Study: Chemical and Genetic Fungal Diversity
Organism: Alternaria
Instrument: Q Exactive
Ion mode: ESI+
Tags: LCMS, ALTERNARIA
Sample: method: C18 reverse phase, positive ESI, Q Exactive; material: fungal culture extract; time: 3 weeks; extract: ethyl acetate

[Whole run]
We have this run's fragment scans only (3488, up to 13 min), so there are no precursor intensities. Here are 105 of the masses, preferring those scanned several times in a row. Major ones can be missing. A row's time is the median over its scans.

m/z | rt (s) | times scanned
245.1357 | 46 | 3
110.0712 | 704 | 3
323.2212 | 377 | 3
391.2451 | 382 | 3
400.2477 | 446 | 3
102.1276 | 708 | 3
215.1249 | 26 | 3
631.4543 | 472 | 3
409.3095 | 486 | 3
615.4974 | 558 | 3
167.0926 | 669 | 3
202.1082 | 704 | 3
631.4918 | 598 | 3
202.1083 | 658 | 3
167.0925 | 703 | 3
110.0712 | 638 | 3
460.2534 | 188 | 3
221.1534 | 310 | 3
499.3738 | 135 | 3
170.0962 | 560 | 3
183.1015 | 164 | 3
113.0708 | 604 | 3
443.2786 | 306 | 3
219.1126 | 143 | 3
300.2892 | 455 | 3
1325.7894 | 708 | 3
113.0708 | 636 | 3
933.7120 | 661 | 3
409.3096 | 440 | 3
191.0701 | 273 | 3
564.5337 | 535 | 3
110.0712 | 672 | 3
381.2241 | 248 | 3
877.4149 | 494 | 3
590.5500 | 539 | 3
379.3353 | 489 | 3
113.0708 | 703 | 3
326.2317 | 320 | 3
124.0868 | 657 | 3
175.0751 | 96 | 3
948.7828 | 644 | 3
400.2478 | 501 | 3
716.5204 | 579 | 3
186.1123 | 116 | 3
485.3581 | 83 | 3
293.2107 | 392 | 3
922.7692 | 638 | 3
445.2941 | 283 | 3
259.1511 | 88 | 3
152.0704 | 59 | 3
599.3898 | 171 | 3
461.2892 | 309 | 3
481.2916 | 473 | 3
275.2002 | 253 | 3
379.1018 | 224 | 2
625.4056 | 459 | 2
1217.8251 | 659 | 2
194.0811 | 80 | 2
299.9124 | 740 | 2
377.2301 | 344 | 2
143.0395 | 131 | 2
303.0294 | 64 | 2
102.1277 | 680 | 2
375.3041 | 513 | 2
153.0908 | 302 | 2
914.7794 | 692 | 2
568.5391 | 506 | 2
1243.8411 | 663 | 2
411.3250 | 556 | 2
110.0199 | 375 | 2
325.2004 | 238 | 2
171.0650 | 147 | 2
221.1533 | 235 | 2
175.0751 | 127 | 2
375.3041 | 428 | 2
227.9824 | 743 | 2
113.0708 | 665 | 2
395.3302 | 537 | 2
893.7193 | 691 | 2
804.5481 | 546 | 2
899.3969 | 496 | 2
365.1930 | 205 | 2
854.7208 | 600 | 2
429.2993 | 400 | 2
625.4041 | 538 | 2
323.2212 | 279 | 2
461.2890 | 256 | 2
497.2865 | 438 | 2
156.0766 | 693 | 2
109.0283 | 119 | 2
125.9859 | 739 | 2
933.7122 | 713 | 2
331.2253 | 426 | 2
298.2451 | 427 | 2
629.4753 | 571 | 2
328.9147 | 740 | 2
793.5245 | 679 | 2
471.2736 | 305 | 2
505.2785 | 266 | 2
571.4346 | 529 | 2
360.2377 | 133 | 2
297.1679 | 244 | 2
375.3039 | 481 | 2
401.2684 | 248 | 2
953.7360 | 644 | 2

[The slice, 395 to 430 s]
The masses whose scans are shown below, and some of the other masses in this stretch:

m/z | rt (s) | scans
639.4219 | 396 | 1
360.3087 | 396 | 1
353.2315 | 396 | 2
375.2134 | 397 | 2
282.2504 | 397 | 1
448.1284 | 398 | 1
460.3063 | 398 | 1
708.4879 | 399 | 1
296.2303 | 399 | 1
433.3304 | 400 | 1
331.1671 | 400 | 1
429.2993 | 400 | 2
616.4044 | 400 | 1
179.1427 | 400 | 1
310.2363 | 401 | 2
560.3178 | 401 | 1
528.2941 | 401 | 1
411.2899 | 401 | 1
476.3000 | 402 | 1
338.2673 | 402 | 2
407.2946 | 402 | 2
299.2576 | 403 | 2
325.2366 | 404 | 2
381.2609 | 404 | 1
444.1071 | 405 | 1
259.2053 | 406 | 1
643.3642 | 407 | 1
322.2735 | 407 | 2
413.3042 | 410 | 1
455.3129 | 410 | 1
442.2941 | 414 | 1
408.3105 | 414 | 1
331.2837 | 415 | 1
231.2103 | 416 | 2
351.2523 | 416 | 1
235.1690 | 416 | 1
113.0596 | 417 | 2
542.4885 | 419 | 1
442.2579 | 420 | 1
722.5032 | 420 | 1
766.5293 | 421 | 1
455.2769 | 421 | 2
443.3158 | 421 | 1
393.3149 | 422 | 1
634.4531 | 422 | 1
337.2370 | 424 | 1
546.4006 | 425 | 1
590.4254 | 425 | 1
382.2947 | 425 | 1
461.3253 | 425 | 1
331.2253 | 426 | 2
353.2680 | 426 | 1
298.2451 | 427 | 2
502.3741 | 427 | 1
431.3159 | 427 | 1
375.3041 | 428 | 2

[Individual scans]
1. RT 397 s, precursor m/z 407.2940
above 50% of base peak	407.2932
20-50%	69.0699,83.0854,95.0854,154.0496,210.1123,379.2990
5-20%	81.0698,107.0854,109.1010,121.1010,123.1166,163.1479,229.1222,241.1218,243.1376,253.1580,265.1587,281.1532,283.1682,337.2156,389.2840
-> Losses from the precursor: H2O to 389.2840, CO to 379.2990. Low-mass fragments fit 163.1479 C12H19+, 154.0496 C7H8NO3+, 123.1166 C9H15+, 109.1010 C8H13+, 107.0854 C8H11+, 95.0854 C7H11+, 83.0854 C6H11+, 81.0698 C6H9+, 69.0699 C5H9+.

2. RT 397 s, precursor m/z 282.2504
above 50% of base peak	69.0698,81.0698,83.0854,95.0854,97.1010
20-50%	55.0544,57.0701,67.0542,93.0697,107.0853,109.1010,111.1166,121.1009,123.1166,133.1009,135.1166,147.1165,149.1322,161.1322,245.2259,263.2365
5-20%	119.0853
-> Composition C18H33O2+; not identified further. The selected precursor is its M+1 isotope peak. Estimated probability 0.98.

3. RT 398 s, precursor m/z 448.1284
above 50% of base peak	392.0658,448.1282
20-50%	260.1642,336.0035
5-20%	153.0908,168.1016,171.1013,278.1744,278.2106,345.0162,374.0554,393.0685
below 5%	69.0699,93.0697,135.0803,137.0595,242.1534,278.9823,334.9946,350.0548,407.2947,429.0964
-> Losses from the precursor: C4H8 to 392.0658. Low-mass fragments fit 171.1013 C9H15O3+, 153.0908 C9H13O2+. Ranked ion formulas (unconfirmed): C18H28NO8P2+ 0.40.

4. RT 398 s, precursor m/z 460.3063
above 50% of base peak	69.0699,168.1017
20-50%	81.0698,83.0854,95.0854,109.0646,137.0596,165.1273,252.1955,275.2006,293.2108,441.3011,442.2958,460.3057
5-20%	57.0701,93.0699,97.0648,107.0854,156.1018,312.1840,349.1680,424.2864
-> Best ion formula, uncertain: C27H42NO5+. Estimated probability 0.76.
Assigned peaks: 460.3057 C27H42NO5+ precursor; 442.2958 C27H40NO4+; 293.2108 C18H29O3+; 275.2006 C18H27O2+; 252.1955 C15H26NO2+; 168.1017 C9H14NO2+; 165.1273 C11H17O+; 156.1018 C8H14NO2+; 137.0596 C8H9O2+; 109.0646 C7H9O+; 107.0854 C8H11+; 97.0648 C6H9O+; 95.0854 C7H11+; 93.0699 C7H9+; 83.0854 C6H11+; 81.0698 C6H9+; 69.0699 C5H9+; 57.0701 C4H9+

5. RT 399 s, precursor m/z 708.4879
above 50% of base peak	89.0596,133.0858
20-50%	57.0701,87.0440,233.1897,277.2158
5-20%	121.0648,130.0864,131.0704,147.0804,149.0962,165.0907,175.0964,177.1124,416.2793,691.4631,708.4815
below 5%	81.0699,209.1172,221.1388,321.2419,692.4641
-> Tentatively Octoxynol-11, CC(C)(C)CC(C)(C)c1ccc(OCCOCCOCCOCCOCCOCCOCCOCCOCCOCCOCCO)cc1 (C36H66O12, [M+NH4]+). Estimated probability 0.64. Class: Benzene and substituted derivatives.
Chance of each structure for C36H66O12 [M+NH4]+: Octoxynol-11, CC(C)(C)CC(C)(C)c1ccc(OCCOCCOCCOCCOCCOCCOCCOCCOCCOCCOCCO)cc1 64%; CCCCCCCCc1ccc(OCCOCCOCCOCCOCCOCCOCCOCCOCCOCCOCCO)cc1 3%; not listed 33%
Assigned peaks: 708.4815 C36H70NO12+ precursor; 691.4631 C36H67O12+; 321.2419 C20H33O3+; 277.2158 C18H29O2+; 233.1897 C16H25O+; 177.1124 C8H17O4+; 175.0964 C8H15O4+; 165.0907 C10H13O2+; 149.0962 C10H13O+; 147.0804 C10H11O+; 133.0858 C6H13O3+; 131.0704 C6H11O3+; 121.0648 C8H9O+; 89.0596 C4H9O2+; 87.0440 C4H7O2+; 81.0699 C6H9+; 57.0701 C4H9+

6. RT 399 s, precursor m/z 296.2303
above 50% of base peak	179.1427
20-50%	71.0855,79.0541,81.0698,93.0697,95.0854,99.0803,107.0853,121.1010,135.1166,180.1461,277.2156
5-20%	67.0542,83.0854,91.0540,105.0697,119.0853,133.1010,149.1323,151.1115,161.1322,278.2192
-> Tentatively the lipid FA 18:3;O (C18H30O3, [M+H]+). The selected precursor is its M+1 isotope peak. Estimated probability 0.66.

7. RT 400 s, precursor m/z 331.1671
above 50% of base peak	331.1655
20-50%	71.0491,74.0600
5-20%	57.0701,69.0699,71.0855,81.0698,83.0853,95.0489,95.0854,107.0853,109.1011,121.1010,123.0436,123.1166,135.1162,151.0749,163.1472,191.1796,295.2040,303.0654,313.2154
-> Low-mass fragments fit 135.1162 C10H15+, 123.1166 C9H15+, 123.0436 C7H7O2+, 109.1011 C8H13+, 107.0853 C8H11+, 95.0854 C7H11+, 95.0489 C6H7O+, 83.0853 C6H11+, 81.0698 C6H9+, 74.0600 C3H8NO+, 71.0855 C5H11+, 71.0491 C4H7O+, 69.0699 C5H9+, 57.0701 C4H9+.

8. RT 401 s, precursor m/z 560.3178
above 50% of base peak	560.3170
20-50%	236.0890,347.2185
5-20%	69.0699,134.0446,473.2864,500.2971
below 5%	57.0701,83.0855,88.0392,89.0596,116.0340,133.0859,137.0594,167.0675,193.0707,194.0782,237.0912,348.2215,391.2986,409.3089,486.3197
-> Losses from the precursor: C2H4O2 to 500.2971. Low-mass fragments fit 116.0340 C4H6NO3+, 89.0596 C4H9O2+, 88.0392 C3H6NO2+, 83.0855 C6H11+, 69.0699 C5H9+, 57.0701 C4H9+. Ranked ion formulas (unconfirmed): C29H47NNaO8+ 0.15.

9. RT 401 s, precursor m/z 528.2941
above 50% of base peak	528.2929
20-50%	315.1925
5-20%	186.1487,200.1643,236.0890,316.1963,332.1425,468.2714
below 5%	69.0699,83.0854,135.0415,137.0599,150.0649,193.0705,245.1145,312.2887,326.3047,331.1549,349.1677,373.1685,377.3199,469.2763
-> Ion C28H43NNaO7+, likely [M+Na]+ of C28H43NO7; structure open. Estimated probability 0.98.
Chance of each structure for C28H43NO7 [M+Na]+: CC(=O)OC(C)C=CC(=O)NC1CC(C)C(CC=C(C)C=CC2OC(C)(C)CC3(CO3)C2O)OC1C 13%; not listed 87%
Assigned peaks: 528.2929 C28H43NNaO7+ precursor; 468.2714 C26H39NNaO5+; 315.1925 C18H28NaO3+; 236.0890 C10H15NNaO4+; 200.1643 C11H22NO2+; 186.1487 C10H20NO2+; 137.0599 C8H9O2+; 135.0415 C6H8NaO2+; 69.0699 C5H9+

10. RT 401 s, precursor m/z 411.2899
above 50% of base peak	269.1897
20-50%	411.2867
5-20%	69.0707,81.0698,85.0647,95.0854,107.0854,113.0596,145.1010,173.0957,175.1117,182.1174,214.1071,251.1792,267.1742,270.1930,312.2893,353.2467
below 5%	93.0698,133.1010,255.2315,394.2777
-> Ion C27H39O3+, likely [M+H]+ of C27H38O3; structure open. Estimated probability 0.85. Class: Steroids and steroid derivatives.
Chance of each structure for C27H38O3 [M+H]+: C=C1CCC2(OC1)OC1CC3C4CCC5CC(=O)C=CC5(C)C4CCC3(C)C1C2C (in silico) 18%; not listed 82%
Assigned peaks: 411.2867 C27H39O3+ precursor; 353.2467 C24H33O2+; 269.1897 C19H25O+; 267.1742 C19H23O+; 255.2315 C16H31O2+; 251.1792 C19H23+; 175.1117 C12H15O+; 173.0957 C12H13O+; 145.1010 C11H13+; 133.1010 C10H13+; 113.0596 C6H9O2+; 107.0854 C8H11+; 95.0854 C7H11+; 93.0698 C7H9+; 85.0647 C5H9O+; 81.0698 C6H9+; 69.0707 C5H9+

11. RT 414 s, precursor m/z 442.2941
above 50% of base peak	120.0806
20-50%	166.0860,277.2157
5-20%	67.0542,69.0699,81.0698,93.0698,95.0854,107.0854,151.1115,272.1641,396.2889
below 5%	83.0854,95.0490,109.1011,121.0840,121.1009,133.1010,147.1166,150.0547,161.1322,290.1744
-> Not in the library, but it fragments like FA 18:3 amide of phenylalanine offset by +15.9949 = +O. That gives C27H39NO4 ([M+H]+). Reads as an extra oxygen (hydroxylated or oxidized form). Treat the relationship as a lead only.
Assigned peaks: 396.2889 C26H38NO2+; 277.2157 C18H29O2+; 166.0860 C9H12NO2+; 161.1322 C12H17+; 151.1115 C10H15O+; 147.1166 C11H15+; 133.1010 C10H13+; 120.0806 C8H10N+; 109.1011 C8H13+; 107.0854 C8H11+; 95.0854 C7H11+; 95.0490 C6H7O+; 93.0698 C7H9+; 83.0854 C6H11+; 81.0698 C6H9+; 69.0699 C5H9+; 67.0542 C5H7+

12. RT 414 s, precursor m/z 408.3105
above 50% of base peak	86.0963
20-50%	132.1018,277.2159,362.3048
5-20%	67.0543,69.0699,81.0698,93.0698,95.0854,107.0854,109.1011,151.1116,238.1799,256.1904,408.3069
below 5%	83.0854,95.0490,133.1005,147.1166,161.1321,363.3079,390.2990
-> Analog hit: FA 16:2 amide of leucine | [M+H]+ | delta +42.0106 | +C2H2O. Formula C24H41NO4, [M+H]+. Treat the relationship as a lead only.
Assigned peaks: 408.3069 C24H42NO4+ precursor; 362.3048 C23H40NO2+; 277.2159 C18H29O2+; 161.1321 C12H17+; 151.1116 C10H15O+; 147.1166 C11H15+; 133.1005 C10H13+; 132.1018 C6H14NO2+; 109.1011 C8H13+; 107.0854 C8H11+; 95.0854 C7H11+; 93.0698 C7H9+; 86.0963 C5H12N+; 83.0854 C6H11+; 81.0698 C6H9+; 69.0699 C5H9+; 67.0543 C5H7+

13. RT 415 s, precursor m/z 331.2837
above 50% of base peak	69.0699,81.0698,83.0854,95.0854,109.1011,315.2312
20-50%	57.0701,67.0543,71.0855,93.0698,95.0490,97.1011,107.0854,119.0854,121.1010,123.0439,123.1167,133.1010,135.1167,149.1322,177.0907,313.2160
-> Ion C19H39O4+, likely [M+H]+ of C19H38O4; structure open. Estimated probability 0.94. Class: Fatty Acyls.
Chance of each structure for C19H38O4 [M+H]+: methyl 9,18-dihydroxyoctadecanoate, COC(=O)CCCCCCCC(O)CCCCCCCCCO 18%; methyl 10,18-dihydroxyoctadecanoate, COC(=O)CCCCCCCCC(O)CCCCCCCCO 16%; methyl 9,10-dihydroxyoctadecanoate, CCCCCCCCC(O)C(O)CCCCCCCC(=O)OC 4%; not listed 62%
Assigned peaks: 149.1322 C11H17+; 135.1167 C10H15+; 133.1010 C10H13+; 123.1167 C9H15+; 119.0854 C9H11+; 109.1011 C8H13+; 107.0854 C8H11+; 97.1011 C7H13+; 95.0854 C7H11+; 95.0490 C6H7O+; 93.0698 C7H9+; 83.0854 C6H11+; 81.0698 C6H9+; 71.0855 C5H11+; 69.0699 C5H9+; 67.0543 C5H7+; 57.0701 C4H9+

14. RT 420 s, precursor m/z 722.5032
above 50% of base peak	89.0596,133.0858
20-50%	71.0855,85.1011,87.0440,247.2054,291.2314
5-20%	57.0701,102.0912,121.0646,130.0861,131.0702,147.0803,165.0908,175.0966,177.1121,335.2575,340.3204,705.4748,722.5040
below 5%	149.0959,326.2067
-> [M+NH4]+ of C37H68O12; a weak lead is CCCCCCCCCc1ccc(OCCOCCOCCOCCOCCOCCOCCOCCOCCOCCOCCO)cc1 or something close to it. Estimated probability 0.52.
Chance of each structure for C37H68O12 [M+NH4]+: CCCCCCCCCc1ccc(OCCOCCOCCOCCOCCOCCOCCOCCOCCOCCOCCO)cc1 37%; CCCCCCC(C)(C)c1ccc(OCCOCCOCCOCCOCCOCCOCCOCCOCCOCCOCCO)cc1 11%; CCC(C)CCC(CC)c1ccc(OCCOCCOCCOCCOCCOCCOCCOCCOCCOCCOCCO)cc1 6%; not listed 46%
Assigned peaks: 722.5040 C37H72NO12+ precursor; 340.3204 C21H42NO2+; 335.2575 C21H35O3+; 291.2314 C19H31O2+; 247.2054 C17H27O+; 177.1121 C8H17O4+; 175.0966 C8H15O4+; 165.0908 C10H13O2+; 149.0959 C10H13O+; 147.0803 C10H11O+; 133.0858 C6H13O3+; 131.0702 C6H11O3+; 121.0646 C8H9O+; 89.0596 C4H9O2+; 87.0440 C4H7O2+; 85.1011 C6H13+; 71.0855 C5H11+; 57.0701 C4H9+

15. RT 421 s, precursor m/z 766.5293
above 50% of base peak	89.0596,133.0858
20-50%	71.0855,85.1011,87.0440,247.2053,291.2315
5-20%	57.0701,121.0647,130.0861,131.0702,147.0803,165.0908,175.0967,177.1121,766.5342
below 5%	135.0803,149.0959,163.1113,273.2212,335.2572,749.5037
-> [M+NH4]+ of C39H72O13; a weak lead is CCCCCCCCCc1ccc(OCCOCCOCCOCCOCCOCCOCCOCCOCCOCCOCCOCCO)cc1 or something close to it. Estimated probability 0.52.
Chance of each structure for C39H72O13 [M+NH4]+: CCCCCCCCCc1ccc(OCCOCCOCCOCCOCCOCCOCCOCCOCCOCCOCCOCCO)cc1 33%; CCCCCCC(C)(C)c1ccc(OCCOCCOCCOCCOCCOCCOCCOCCOCCOCCOCCOCCO)cc1 4%; not listed 63%
Assigned peaks: 766.5342 C39H76NO13+ precursor; 335.2572 C21H35O3+; 291.2315 C19H31O2+; 247.2053 C17H27O+; 177.1121 C8H17O4+; 175.0967 C8H15O4+; 165.0908 C10H13O2+; 149.0959 C10H13O+; 147.0803 C10H11O+; 133.0858 C6H13O3+; 131.0702 C6H11O3+; 121.0647 C8H9O+; 89.0596 C4H9O2+; 87.0440 C4H7O2+; 85.1011 C6H13+; 71.0855 C5H11+; 57.0701 C4H9+

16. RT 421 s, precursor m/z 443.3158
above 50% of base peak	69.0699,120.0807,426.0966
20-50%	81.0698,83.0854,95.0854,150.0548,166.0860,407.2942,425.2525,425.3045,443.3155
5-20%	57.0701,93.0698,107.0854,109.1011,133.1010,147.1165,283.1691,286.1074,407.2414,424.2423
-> Losses from the precursor: H2O to 425.3045, 2 H2O to 407.2942. Low-mass fragments fit 166.0860 C9H12NO2+, 147.1165 C11H15+, 133.1010 C10H13+, 120.0807 C8H10N+, 109.1011 C8H13+, 107.0854 C8H11+, 95.0854 C7H11+, 93.0698 C7H9+, 83.0854 C6H11+, 81.0698 C6H9+, 69.0699 C5H9+, 57.0701 C4H9+. Commonly read as 120.0807 (phenylalanine immonium), though other structures fit.

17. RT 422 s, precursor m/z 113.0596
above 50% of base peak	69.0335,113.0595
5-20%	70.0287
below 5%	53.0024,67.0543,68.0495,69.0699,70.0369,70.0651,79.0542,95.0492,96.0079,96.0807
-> Tentatively (Hydroxyethyl)methacrylate, C=C(C)C(=O)OCCO (C6H10O3, [M+H-H2O]+). Estimated probability 0.67.
Chance of each structure for C6H10O3 [M+H-H2O]+: (Hydroxyethyl)methacrylate, C=C(C)C(=O)OCCO 67%; not listed 33%
Assigned peaks: 113.0595 C6H9O2+ precursor; 69.0699 C5H9+; 69.0335 C4H5O+; 67.0543 C5H7+

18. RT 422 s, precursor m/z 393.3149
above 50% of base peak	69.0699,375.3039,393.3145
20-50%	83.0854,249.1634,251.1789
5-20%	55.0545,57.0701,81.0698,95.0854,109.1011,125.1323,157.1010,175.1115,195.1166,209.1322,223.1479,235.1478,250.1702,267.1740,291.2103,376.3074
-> Composition C28H41O+; not identified further. Estimated probability 0.97.
Assigned peaks: 393.3145 C28H41O+ precursor; 375.3039 C28H39+; 291.2103 C22H27+; 267.1740 C19H23O+; 251.1789 C19H23+; 249.1634 C19H21+; 235.1478 C18H19+; 223.1479 C17H19+; 209.1322 C16H17+; 195.1166 C15H15+; 175.1115 C12H15O+; 157.1010 C12H13+; 125.1323 C9H17+; 109.1011 C8H13+; 95.0854 C7H11+; 83.0854 C6H11+; 81.0698 C6H9+; 69.0699 C5H9+; 57.0701 C4H9+; 55.0545 C4H7+

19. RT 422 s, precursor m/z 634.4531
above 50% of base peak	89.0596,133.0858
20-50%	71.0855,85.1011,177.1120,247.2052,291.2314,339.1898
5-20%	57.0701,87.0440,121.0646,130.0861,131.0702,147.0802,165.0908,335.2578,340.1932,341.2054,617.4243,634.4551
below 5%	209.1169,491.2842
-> Composition C33H64NO10+; not identified further. Estimated probability 1.00.
Assigned peaks: 634.4551 C33H64NO10+ precursor; 617.4243 C33H61O10+; 491.2842 C24H43O10+; 335.2578 C21H35O3+; 291.2314 C19H31O2+; 247.2052 C17H27O+; 209.1169 C12H17O3+; 177.1120 C8H17O4+; 165.0908 C10H13O2+; 147.0802 C10H11O+; 133.0858 C6H13O3+; 131.0702 C6H11O3+; 121.0646 C8H9O+; 89.0596 C4H9O2+; 87.0440 C4H7O2+; 85.1011 C6H13+; 71.0855 C5H11+; 57.0701 C4H9+

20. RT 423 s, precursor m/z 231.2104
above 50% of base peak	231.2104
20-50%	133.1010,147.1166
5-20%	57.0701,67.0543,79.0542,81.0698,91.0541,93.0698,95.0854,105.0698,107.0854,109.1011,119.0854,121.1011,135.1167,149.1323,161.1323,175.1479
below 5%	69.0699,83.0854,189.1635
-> Composition C17H27+; not identified further. Estimated probability 1.00.
Assigned peaks: 231.2104 C17H27+ precursor; 189.1635 C14H21+; 175.1479 C13H19+; 161.1323 C12H17+; 149.1323 C11H17+; 147.1166 C11H15+; 135.1167 C10H15+; 133.1010 C10H13+; 119.0854 C9H11+; 109.1011 C8H13+; 107.0854 C8H11+; 105.0698 C8H9+; 95.0854 C7H11+; 93.0698 C7H9+; 91.0541 C7H7+; 83.0854 C6H11+; 81.0698 C6H9+; 79.0542 C6H7+; 69.0699 C5H9+; 67.0543 C5H7+; 57.0701 C4H9+

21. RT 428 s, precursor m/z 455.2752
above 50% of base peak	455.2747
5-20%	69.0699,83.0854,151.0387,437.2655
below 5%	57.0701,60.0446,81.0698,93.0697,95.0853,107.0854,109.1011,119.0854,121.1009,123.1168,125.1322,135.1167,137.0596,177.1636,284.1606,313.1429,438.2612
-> Ion C26H40NaO5+, likely [M+Na]+ of C26H40O5; structure open. Estimated probability 0.95.
Assigned peaks: 455.2747 C26H40NaO5+ precursor; 437.2655 C26H38NaO4+; 284.1606 C15H24O5+•; 177.1636 C13H21+; 151.0387 C8H7O3+; 137.0596 C8H9O2+; 135.1167 C10H15+; 125.1322 C9H17+; 123.1168 C9H15+; 119.0854 C9H11+; 109.1011 C8H13+; 107.0854 C8H11+; 95.0853 C7H11+; 93.0697 C7H9+; 83.0854 C6H11+; 81.0698 C6H9+; 69.0699 C5H9+; 57.0701 C4H9+

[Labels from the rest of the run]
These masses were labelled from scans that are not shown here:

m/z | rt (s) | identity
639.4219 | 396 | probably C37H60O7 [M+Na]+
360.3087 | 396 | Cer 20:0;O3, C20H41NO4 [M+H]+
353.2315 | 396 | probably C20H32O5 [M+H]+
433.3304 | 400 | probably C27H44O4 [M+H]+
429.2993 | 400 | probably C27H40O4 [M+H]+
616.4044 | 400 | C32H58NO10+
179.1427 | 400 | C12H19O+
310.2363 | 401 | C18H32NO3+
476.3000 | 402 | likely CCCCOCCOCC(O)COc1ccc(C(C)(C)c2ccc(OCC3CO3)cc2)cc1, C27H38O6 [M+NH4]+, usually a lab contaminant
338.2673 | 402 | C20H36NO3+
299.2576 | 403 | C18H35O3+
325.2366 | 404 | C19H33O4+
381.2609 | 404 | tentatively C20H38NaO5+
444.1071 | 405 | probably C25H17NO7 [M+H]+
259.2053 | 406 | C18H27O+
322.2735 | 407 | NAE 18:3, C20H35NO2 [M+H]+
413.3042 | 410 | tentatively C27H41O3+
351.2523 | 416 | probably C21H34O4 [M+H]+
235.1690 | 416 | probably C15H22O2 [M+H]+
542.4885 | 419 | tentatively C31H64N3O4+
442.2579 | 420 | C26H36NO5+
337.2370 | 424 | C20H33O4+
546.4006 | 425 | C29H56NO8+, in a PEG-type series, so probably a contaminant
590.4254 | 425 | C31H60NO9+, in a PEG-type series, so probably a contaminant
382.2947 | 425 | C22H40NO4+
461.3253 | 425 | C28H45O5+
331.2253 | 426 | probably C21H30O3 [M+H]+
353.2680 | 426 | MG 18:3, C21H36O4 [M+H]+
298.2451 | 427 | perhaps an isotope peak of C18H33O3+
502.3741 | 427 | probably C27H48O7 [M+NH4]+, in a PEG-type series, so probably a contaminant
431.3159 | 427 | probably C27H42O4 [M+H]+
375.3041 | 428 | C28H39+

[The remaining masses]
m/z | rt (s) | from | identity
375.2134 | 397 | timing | probably [M+Na]+ of the molecule that gives 353.2315 (C20H32O5)
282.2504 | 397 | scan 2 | perhaps an isotope peak of C18H33O2+
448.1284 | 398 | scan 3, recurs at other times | no label (perhaps background, or a peak's tail)
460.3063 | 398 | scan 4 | tentatively C27H42NO5+
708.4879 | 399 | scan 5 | tentatively Octoxynol-11, C36H66O12 [M+NH4]+, usually a lab contaminant
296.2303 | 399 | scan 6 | perhaps an isotope peak of C18H31O3+
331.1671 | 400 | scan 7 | no label
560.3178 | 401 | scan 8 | no label
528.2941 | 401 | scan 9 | probably C28H43NO7 [M+Na]+
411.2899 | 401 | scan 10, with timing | probably [M+H-H2O]+ of the molecule that gives 429.2993 (C27H40O4)
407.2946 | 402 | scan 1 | no label
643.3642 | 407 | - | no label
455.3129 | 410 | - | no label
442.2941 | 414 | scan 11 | probably C27H39NO4 [M+H]+
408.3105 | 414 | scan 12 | probably C24H41NO4 [M+H]+
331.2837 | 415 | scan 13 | probably C19H38O4 [M+H]+
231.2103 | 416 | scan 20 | C17H27+
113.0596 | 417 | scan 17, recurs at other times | tentatively (Hydroxyethyl)methacrylate, C6H10O3 [M+H-H2O]+, usually a lab contaminant (perhaps background, or a peak's tail)
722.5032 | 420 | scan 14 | tentatively CCCCCCCCCc1ccc(OCCOCCOCCOCCOCCOCCOCCOCCOCCOCCOCCO)cc1 or an isomer, C37H68O12 [M+NH4]+, usually a lab contaminant
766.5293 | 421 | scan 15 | tentatively CCCCCCCCCc1ccc(OCCOCCOCCOCCOCCOCCOCCOCCOCCOCCOCCOCCO)cc1 or an isomer, C39H72O13 [M+NH4]+, usually a lab contaminant
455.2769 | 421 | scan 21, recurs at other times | probably C26H40O5 [M+Na]+ (perhaps background, or a peak's tail)
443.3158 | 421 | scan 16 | no label
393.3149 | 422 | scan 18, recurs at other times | C28H41O+ (perhaps background, or a peak's tail)
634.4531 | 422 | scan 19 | C33H64NO10+, in a PEG-type series, so probably a contaminant

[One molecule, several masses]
- At 396 s, 2 masses probably come from one molecule, C20H32O5: 353.2315 [M+H]+ and 375.2134 [M+Na]+.
- At 400 s, 2 masses probably come from one molecule, C27H40O4: 429.2993 [M+H]+ and 411.2899 [M+H-H2O]+.